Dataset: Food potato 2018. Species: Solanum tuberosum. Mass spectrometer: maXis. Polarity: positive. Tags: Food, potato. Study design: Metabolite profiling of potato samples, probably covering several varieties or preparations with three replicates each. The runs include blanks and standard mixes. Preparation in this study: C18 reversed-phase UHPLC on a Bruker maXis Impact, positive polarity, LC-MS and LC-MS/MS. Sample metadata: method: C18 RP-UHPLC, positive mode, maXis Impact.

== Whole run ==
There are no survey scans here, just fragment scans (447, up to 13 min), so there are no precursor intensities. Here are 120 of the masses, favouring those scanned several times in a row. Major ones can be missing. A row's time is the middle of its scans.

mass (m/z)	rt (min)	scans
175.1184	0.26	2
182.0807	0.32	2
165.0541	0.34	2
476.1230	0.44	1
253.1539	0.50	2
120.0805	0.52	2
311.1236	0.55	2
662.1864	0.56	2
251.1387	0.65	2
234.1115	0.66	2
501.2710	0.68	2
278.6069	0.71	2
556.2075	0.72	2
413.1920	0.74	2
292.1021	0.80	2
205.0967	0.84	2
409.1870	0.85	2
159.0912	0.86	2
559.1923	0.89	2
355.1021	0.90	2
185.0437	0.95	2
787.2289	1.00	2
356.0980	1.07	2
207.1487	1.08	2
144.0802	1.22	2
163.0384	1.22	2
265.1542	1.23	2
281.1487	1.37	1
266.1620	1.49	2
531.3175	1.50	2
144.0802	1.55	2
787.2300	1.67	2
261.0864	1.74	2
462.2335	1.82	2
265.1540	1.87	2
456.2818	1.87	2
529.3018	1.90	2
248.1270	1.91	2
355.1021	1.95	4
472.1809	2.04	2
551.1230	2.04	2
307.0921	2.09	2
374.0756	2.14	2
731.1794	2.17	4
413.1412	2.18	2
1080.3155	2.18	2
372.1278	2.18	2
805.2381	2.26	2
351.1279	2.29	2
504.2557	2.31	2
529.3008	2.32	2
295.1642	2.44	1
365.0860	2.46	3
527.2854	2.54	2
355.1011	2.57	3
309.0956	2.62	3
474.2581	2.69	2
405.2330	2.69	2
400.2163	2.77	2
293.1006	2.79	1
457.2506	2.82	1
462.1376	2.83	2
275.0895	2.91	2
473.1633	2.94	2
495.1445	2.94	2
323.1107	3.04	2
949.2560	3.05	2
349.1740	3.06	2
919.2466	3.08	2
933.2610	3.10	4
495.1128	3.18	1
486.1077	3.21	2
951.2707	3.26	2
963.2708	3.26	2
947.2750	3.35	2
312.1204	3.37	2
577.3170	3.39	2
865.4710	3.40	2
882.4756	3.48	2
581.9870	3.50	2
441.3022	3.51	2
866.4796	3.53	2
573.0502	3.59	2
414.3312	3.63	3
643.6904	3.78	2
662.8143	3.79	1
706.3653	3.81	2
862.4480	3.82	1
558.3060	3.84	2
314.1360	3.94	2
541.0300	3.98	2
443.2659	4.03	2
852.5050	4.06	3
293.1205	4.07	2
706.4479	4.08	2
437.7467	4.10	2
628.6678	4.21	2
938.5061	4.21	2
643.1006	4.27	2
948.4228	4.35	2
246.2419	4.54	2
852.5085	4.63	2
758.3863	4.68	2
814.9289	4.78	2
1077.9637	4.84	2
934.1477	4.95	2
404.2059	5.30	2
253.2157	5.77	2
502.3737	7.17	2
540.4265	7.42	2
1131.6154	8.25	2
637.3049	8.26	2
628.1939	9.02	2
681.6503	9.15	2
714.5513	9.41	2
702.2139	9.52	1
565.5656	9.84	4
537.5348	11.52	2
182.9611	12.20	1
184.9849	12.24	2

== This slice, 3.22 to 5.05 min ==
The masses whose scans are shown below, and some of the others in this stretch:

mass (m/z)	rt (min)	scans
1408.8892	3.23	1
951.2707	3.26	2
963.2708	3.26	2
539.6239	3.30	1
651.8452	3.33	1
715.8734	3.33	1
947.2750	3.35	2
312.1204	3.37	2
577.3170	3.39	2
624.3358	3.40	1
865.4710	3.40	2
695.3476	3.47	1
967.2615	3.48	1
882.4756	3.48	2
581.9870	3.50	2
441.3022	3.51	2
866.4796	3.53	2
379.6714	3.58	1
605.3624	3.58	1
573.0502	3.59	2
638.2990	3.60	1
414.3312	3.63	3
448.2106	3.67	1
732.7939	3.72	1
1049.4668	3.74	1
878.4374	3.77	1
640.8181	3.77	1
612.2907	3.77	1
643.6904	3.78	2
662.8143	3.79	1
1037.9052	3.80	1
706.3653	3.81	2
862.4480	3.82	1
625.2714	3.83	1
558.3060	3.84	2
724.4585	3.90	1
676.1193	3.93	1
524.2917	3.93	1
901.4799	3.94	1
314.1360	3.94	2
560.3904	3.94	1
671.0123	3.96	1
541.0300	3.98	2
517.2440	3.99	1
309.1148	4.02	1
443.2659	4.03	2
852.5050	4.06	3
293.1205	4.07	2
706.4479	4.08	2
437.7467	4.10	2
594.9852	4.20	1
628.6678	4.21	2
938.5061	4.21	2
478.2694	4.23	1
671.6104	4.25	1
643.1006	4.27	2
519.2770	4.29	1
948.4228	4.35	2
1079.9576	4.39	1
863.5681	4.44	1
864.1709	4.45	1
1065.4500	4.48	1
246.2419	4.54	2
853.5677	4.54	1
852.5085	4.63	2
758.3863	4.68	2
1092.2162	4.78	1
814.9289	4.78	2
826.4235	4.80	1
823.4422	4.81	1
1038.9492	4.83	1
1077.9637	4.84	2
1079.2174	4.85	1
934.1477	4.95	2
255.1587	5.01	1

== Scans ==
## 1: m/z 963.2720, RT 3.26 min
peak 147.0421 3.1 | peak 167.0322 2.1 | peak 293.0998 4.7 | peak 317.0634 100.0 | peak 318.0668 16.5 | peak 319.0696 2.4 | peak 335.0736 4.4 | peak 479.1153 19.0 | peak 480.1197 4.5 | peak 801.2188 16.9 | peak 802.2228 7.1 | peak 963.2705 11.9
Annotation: Losses from the precursor: C6H10O5 to 801.2188. Tentatively COc1cc(C=CC(=O)OC2C(C)OC(OCC3OC(Oc4cc5c(OC6OC(CO)C(O)C(O)C6O)cc(O)cc5[o+]c4-c4cc(O)c(O)c(OC)c4)C(O)C(O)C3O)C(O)C2O)ccc1O or a related isomer (C44H51O24, [M]+). Likely class: Flavonoids.
Structure candidates for C44H51O24 [M]+, most likely first:
  COc1cc(C=CC(=O)OC2C(C)OC(OCC3OC(Oc4cc5c(OC6OC(CO)C(O)C(O)C6O)cc(O)cc5[o+]c4-c4cc(O)c(O)c(OC)c4)C(O)C(O)C3O)C(O)C2O)ccc1O: 33%
  COc1ccc(C=CC(=O)OC2C(C)OC(OCC3OC(Oc4cc5c(OC6OC(CO)C(O)C(O)C6O)cc(O)cc5[o+]c4-c4cc(O)c(O)c(OC)c4)C(O)C(O)C3O)C(O)C2O)cc1O: 4%
  COc1cc(C=CC(=O)OC2C(O)C(C)OC(OC3C(CO)OC(Oc4cc5c(OC6OC(CO)C(O)C(O)C6O)cc(O)cc5[o+]c4-c4cc(O)c(O)c(OC)c4)C(O)C3O)C2O)ccc1O: 4%
  something else: 59%

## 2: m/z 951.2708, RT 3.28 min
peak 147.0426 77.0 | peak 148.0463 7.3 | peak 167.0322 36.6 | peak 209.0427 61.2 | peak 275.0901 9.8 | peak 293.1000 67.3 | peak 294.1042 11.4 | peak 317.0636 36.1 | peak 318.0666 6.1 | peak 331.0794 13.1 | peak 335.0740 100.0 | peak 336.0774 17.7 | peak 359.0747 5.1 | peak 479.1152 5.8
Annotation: Ion C43H51O24+, likely [M+H]+ of C43H50O24; structure open. Likely class: Flavonoids.

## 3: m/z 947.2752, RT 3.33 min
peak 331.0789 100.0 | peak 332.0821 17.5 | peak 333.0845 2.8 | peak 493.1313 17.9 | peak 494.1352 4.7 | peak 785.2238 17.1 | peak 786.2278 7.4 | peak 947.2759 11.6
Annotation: Losses from the precursor: C6H10O5 to 785.2238. Tentatively Malvidin-3-(p-coumaroyl)-rutinoside-5-glucoside, COc1cc(-c2[o+]c3cc(O)cc(OC4OC(CO)C(O)C(O)C4O)c3cc2OC2OC(COC3OC(C)C(OC(=O)C=Cc4ccc(O)cc4)C(O)C3O)C(O)C(O)C2O)cc(OC)c1O or a related isomer (C44H51O23, [M]+). Likely class: Flavonoids.

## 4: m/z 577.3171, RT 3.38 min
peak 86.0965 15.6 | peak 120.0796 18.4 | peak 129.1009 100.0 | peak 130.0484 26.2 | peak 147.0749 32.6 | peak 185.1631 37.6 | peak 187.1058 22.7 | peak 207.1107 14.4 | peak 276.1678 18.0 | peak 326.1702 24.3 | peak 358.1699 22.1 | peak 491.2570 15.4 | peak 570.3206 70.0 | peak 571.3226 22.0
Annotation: Fragments with one fitting formula: 147.0749 C5H11N2O3+, 86.0965 C5H12N+. Possible markers: 86.0965 (leucine or isoleucine immonium). No confident formula. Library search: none.

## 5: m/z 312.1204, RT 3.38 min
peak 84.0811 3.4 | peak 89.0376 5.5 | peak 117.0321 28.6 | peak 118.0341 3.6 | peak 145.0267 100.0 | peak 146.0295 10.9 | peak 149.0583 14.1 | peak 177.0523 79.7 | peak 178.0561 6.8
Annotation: Composition C18H18NO4+; not identified further.

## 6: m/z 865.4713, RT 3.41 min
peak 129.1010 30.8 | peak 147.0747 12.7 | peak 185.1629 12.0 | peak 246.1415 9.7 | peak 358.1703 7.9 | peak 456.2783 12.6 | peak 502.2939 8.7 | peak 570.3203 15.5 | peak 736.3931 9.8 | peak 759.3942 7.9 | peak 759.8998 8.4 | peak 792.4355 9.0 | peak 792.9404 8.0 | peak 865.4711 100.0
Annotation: Fragments with one fitting formula: 147.0747 C5H11N2O3+. No confident formula. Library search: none.

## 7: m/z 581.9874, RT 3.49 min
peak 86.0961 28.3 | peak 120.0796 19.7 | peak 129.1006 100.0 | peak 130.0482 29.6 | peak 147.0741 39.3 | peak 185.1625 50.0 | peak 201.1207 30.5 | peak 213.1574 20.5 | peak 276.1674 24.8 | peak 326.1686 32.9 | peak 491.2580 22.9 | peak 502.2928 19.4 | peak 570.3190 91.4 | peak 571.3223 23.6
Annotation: Fragments with one fitting formula: 86.0961 C5H12N+. Possible markers: 86.0961 (leucine or isoleucine immonium). No confident formula. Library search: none.

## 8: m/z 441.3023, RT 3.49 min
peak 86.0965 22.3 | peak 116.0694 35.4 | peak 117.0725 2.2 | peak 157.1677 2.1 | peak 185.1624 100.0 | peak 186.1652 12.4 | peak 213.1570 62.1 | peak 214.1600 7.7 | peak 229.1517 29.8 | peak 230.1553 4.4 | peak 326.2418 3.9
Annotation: Best ion formula, uncertain: C22H41N4O5+. A better scan would help confirm this.

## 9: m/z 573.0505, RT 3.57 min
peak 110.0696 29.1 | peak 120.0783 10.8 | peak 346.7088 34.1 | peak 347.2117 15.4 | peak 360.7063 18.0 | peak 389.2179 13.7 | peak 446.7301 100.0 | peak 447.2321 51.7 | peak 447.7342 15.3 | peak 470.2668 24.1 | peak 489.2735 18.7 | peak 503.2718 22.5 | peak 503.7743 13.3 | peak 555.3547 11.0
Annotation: No confident formula. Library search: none.

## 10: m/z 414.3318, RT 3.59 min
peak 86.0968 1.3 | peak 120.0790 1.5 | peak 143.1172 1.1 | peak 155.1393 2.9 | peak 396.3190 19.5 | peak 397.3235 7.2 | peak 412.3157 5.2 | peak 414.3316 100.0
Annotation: Losses from the precursor: H2O to 396.3190. Fragments with one fitting formula: 86.0968 C5H12N+. No confident formula. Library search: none.

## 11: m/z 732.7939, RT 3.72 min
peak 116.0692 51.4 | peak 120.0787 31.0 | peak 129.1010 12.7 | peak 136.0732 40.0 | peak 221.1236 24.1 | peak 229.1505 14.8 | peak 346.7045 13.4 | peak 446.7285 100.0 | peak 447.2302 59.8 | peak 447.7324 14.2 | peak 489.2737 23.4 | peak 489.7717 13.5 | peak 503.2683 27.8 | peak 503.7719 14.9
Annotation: Fragments with one fitting formula: 116.0692 C5H10NO2+. No confident formula. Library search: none.

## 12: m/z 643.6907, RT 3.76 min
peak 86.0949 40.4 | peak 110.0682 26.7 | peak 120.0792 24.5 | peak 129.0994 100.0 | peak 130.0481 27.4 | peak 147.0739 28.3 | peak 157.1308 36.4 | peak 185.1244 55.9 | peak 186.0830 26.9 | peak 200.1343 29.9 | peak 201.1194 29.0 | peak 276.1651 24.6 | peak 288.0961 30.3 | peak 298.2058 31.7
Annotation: Fragments with one fitting formula: 86.0949 C5H12N+. Possible markers: 86.0949 (leucine or isoleucine immonium). No confident formula. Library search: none.

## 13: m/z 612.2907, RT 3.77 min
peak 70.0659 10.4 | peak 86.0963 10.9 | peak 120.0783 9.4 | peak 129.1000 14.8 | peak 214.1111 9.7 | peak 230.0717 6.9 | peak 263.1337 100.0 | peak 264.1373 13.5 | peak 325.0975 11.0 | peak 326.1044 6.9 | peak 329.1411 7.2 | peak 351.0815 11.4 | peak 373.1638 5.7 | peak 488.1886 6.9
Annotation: Fragments with one fitting formula: 86.0963 C5H12N+, 70.0659 C4H8N+. No confident formula. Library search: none.

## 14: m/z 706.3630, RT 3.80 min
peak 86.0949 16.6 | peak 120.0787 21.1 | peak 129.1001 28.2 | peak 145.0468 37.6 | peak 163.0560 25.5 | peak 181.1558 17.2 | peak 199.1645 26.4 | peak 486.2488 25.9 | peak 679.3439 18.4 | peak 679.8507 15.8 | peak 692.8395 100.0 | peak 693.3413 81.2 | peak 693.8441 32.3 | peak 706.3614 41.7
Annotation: Fragments with one fitting formula: 86.0949 C5H12N+. Possible markers: 86.0949 (leucine or isoleucine immonium). No confident formula. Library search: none.

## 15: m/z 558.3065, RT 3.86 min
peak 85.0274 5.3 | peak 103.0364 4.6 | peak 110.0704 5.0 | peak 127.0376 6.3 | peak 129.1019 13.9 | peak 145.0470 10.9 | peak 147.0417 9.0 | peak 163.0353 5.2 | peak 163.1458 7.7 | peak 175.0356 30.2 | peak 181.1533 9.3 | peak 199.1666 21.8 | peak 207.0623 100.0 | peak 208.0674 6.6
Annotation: Best ion formula, uncertain: C24H48NO13+. A better scan would help confirm this. Much of the strong signal is not assigned to this ion.

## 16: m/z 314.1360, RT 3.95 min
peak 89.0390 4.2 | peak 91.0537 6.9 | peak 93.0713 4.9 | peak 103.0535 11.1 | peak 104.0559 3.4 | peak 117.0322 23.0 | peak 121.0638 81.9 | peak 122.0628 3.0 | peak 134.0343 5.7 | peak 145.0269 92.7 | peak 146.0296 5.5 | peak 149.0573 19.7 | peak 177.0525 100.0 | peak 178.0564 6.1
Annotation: Putatively feruloyltyramine (C18H19NO4, [M+H]+): COc1cc(C=CC(=O)NCCc2ccc(O)cc2)ccc1O

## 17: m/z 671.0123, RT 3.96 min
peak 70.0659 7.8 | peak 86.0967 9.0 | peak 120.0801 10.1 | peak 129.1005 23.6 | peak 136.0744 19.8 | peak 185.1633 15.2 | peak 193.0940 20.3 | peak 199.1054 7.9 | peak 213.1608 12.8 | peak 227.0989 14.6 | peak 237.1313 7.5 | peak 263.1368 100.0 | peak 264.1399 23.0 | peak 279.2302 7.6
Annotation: Fragments with one fitting formula: 86.0967 C5H12N+, 70.0659 C4H8N+. No confident formula. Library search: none.

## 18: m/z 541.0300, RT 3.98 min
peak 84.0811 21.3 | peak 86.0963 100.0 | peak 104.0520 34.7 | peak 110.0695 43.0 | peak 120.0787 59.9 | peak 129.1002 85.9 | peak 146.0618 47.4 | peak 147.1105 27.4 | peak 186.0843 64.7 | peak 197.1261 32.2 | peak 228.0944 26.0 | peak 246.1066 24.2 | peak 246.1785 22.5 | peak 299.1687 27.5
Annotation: Fragments with one fitting formula: 86.0963 C5H12N+, 84.0811 C5H10N+. Possible markers: 86.0963 (leucine or isoleucine immonium), 84.0811 (lysine or pipecolate immonium). No confident formula. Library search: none.

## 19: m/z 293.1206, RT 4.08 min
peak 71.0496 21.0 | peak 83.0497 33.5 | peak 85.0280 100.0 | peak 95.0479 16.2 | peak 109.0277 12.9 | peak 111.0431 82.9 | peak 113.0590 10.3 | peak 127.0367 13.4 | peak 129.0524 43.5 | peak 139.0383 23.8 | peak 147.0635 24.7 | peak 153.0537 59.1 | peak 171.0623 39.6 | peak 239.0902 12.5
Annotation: Composition C12H21O8+; not identified further.

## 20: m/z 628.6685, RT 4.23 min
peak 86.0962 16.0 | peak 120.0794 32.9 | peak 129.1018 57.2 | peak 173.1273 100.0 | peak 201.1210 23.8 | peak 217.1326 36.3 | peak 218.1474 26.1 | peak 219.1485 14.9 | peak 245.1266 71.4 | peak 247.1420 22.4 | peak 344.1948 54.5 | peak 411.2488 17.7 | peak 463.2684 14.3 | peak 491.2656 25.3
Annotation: Fragments with one fitting formula: 86.0962 C5H12N+. Possible markers: 86.0962 (leucine or isoleucine immonium). No confident formula. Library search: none.

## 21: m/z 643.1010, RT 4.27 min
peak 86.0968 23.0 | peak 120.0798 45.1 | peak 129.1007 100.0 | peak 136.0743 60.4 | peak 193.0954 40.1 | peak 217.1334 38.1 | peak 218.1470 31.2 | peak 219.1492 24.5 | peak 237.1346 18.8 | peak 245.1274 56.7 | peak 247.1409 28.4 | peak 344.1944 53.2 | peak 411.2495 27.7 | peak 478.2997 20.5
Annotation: Fragments with one fitting formula: 86.0968 C5H12N+. Possible markers: 86.0968 (leucine or isoleucine immonium). No confident formula. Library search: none.

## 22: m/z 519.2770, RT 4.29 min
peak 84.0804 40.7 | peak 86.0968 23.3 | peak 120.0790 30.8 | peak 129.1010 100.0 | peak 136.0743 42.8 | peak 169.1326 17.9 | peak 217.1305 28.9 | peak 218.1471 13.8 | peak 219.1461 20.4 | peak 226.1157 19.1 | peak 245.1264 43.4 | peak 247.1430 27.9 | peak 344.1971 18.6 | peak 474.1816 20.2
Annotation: Fragments with one fitting formula: 86.0968 C5H12N+, 84.0804 C5H10N+. Possible markers: 86.0968 (leucine or isoleucine immonium), 84.0804 (lysine or pipecolate immonium). No confident formula. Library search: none.

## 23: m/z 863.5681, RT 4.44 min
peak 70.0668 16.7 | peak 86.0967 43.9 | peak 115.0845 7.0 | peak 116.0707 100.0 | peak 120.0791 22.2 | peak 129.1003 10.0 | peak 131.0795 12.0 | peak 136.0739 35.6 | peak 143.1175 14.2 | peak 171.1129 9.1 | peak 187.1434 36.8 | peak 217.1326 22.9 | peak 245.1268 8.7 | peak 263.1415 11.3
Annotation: Fragments with one fitting formula: 131.0795 C5H11N2O2+, 116.0707 C5H10NO2+, 86.0967 C5H12N+. Possible markers: 86.0967 (leucine or isoleucine immonium). No confident formula. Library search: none.

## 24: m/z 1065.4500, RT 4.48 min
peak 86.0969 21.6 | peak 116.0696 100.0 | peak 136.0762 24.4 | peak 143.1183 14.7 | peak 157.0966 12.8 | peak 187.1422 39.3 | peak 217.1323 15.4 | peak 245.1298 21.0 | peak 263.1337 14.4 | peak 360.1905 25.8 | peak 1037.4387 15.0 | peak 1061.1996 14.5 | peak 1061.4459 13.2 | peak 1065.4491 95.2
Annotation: Fragments with one fitting formula: 136.0762 C8H10NO+, 116.0696 C5H10NO2+, 86.0969 C5H12N+. Possible markers: 136.0762 (tyrosine immonium), 86.0969 (leucine or isoleucine immonium). No confident formula. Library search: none.

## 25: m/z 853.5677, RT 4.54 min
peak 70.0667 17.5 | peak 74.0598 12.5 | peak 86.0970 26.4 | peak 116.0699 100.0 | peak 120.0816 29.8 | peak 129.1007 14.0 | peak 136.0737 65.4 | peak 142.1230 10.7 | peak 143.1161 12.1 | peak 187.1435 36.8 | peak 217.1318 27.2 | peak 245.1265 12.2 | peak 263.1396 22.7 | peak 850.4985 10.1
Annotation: Fragments with one fitting formula: 116.0699 C5H10NO2+, 86.0970 C5H12N+, 74.0598 C3H8NO+. Possible markers: 86.0970 (leucine or isoleucine immonium). No confident formula. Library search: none.

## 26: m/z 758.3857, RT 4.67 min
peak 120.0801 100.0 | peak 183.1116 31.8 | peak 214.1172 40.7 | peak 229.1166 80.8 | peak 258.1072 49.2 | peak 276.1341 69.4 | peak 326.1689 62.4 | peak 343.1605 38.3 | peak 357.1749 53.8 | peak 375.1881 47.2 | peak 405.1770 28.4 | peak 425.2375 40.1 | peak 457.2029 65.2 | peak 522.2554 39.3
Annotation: No confident formula. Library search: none.

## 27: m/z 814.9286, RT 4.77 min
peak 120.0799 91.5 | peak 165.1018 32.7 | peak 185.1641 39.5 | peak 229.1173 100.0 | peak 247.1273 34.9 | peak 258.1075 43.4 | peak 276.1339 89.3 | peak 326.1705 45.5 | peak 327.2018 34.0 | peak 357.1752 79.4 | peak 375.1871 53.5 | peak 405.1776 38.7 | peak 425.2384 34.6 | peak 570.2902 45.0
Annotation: No confident formula. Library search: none.

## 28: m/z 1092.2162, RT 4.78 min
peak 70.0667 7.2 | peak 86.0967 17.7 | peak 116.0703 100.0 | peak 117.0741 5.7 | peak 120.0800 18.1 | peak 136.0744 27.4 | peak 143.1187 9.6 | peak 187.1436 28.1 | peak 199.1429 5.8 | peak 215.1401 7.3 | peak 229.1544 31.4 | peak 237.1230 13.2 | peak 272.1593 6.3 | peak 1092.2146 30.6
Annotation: Fragments with one fitting formula: 143.1187 C7H15N2O+, 116.0703 C5H10NO2+, 86.0967 C5H12N+. Possible markers: 86.0967 (leucine or isoleucine immonium). No confident formula. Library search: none.

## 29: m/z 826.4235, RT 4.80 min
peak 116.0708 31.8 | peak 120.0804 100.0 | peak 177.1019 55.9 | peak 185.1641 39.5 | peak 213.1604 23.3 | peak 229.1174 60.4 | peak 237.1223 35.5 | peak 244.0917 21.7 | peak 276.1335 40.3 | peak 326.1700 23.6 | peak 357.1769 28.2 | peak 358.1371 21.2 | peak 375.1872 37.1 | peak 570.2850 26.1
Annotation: Fragments with one fitting formula: 120.0804 C8H10N+, 116.0708 C5H10NO2+. Possible markers: 120.0804 (phenylalanine immonium). No confident formula. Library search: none.

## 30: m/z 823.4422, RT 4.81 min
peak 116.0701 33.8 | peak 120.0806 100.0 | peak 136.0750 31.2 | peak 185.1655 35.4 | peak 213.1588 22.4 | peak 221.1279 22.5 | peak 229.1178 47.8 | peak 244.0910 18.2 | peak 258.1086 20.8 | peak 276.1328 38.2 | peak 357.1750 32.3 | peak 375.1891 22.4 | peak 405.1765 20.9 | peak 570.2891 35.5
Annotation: Fragments with one fitting formula: 120.0806 C8H10N+, 116.0701 C5H10NO2+. Possible markers: 120.0806 (phenylalanine immonium). No confident formula. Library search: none.

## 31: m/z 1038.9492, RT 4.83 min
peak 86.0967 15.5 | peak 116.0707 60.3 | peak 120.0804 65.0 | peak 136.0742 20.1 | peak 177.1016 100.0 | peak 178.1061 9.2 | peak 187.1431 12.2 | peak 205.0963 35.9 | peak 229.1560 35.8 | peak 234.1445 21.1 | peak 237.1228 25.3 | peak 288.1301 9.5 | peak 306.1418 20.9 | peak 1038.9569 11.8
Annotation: Fragments with one fitting formula: 120.0804 C8H10N+, 116.0707 C5H10NO2+, 86.0967 C5H12N+. Possible markers: 120.0804 (phenylalanine immonium), 86.0967 (leucine or isoleucine immonium). No confident formula. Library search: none.

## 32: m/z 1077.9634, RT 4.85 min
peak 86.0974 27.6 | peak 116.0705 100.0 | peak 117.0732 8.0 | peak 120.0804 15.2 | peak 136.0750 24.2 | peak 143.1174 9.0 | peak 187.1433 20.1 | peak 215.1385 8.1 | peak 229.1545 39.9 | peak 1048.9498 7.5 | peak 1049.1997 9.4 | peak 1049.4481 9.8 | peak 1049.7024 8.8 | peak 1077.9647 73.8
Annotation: Fragments with one fitting formula: 120.0804 C8H10N+, 116.0705 C5H10NO2+, 86.0974 C5H12N+. Possible markers: 120.0804 (phenylalanine immonium), 86.0974 (leucine or isoleucine immonium). No confident formula. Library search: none.

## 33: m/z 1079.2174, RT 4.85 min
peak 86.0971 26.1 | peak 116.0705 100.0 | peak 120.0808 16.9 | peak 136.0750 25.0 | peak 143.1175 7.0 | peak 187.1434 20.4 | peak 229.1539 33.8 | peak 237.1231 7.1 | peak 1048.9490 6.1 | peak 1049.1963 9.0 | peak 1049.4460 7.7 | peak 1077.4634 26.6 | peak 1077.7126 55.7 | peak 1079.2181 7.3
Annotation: Fragments with one fitting formula: 120.0808 C8H10N+, 116.0705 C5H10NO2+, 86.0971 C5H12N+. Possible markers: 120.0808 (phenylalanine immonium), 86.0971 (leucine or isoleucine immonium). No confident formula. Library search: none.

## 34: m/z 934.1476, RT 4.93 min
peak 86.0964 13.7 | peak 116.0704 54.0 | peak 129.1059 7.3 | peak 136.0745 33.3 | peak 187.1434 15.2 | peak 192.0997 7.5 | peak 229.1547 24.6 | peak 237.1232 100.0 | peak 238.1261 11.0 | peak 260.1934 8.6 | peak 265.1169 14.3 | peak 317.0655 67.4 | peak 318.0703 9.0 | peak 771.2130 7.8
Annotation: Fragments with one fitting formula: 116.0704 C5H10NO2+, 86.0964 C5H12N+. No confident formula. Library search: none.

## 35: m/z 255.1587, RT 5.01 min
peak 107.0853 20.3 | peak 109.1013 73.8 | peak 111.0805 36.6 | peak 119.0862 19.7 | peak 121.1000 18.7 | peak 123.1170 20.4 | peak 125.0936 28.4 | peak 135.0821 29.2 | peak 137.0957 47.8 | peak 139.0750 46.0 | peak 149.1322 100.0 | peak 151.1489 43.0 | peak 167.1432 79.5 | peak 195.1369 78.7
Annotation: Losses from the precursor: C2H4O2 to 195.1369, C5H8O4 to 123.1170, C6H10O4 to 109.1013. Ion C14H23O4+, likely [M+H]+ of C14H22O4; structure open.

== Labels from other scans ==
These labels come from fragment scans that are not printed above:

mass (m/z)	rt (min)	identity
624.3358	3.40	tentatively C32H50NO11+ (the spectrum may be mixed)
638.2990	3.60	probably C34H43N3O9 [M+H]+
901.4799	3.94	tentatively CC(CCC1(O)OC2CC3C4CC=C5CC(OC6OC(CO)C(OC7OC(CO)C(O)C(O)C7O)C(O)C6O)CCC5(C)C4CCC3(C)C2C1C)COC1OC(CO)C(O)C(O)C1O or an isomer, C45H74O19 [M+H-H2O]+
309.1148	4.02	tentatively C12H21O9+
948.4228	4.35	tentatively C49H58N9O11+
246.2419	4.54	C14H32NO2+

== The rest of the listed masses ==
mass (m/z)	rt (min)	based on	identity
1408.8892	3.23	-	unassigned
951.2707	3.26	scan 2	probably C43H50O24 [M+H]+
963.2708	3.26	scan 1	tentatively COc1cc(C=CC(=O)OC2C(C)OC(OCC3OC(Oc4cc5c(OC6OC(CO)C(O)C(O)C6O)cc(O)cc5[o+]c4-c4cc(O)c(O)c(OC)c4)C(O)C(O)C3O)C(O)C2O)ccc1O or an isomer, C44H51O24 [M]+
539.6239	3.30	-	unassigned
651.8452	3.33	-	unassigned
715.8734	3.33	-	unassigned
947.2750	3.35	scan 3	tentatively Malvidin-3-(p-coumaroyl)-rutinoside-5-glucoside or an isomer, C44H51O23 [M]+
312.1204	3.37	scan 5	C18H18NO4+
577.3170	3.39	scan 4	unassigned
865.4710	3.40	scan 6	unassigned
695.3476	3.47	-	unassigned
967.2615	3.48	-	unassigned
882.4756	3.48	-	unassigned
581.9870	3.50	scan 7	unassigned
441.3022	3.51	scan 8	tentatively C22H41N4O5+
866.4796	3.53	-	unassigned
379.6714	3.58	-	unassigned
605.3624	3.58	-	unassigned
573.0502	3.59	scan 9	unassigned
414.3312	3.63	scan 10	unassigned
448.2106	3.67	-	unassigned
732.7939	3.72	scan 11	unassigned
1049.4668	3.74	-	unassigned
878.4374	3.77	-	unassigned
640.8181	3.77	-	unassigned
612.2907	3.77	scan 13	unassigned
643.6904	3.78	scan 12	unassigned
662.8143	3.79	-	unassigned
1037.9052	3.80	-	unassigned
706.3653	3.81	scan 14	unassigned
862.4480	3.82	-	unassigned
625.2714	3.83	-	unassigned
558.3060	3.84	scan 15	tentatively C24H48NO13+ (the spectrum may be mixed)
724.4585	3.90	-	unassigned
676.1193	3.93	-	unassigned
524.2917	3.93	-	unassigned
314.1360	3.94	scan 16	putatively feruloyltyramine, C18H19NO4 [M+H]+
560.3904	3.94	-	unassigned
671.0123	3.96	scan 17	unassigned
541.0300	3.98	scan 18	unassigned
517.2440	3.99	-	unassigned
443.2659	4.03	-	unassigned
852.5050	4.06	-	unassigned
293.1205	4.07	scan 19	C12H21O8+
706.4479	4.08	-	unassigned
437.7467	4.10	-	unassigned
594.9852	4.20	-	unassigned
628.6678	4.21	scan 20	unassigned
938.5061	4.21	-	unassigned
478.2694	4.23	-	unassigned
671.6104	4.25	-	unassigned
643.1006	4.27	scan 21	unassigned
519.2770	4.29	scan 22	unassigned
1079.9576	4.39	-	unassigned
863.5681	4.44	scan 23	unassigned
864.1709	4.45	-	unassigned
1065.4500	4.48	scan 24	unassigned
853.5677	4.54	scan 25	unassigned
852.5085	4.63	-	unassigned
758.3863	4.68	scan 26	unassigned
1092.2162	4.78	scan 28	unassigned
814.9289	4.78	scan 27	unassigned
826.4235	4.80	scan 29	unassigned
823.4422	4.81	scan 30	unassigned
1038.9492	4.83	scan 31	unassigned
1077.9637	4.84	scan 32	unassigned
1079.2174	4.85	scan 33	unassigned
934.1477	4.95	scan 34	unassigned
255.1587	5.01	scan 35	probably C14H22O4 [M+H]+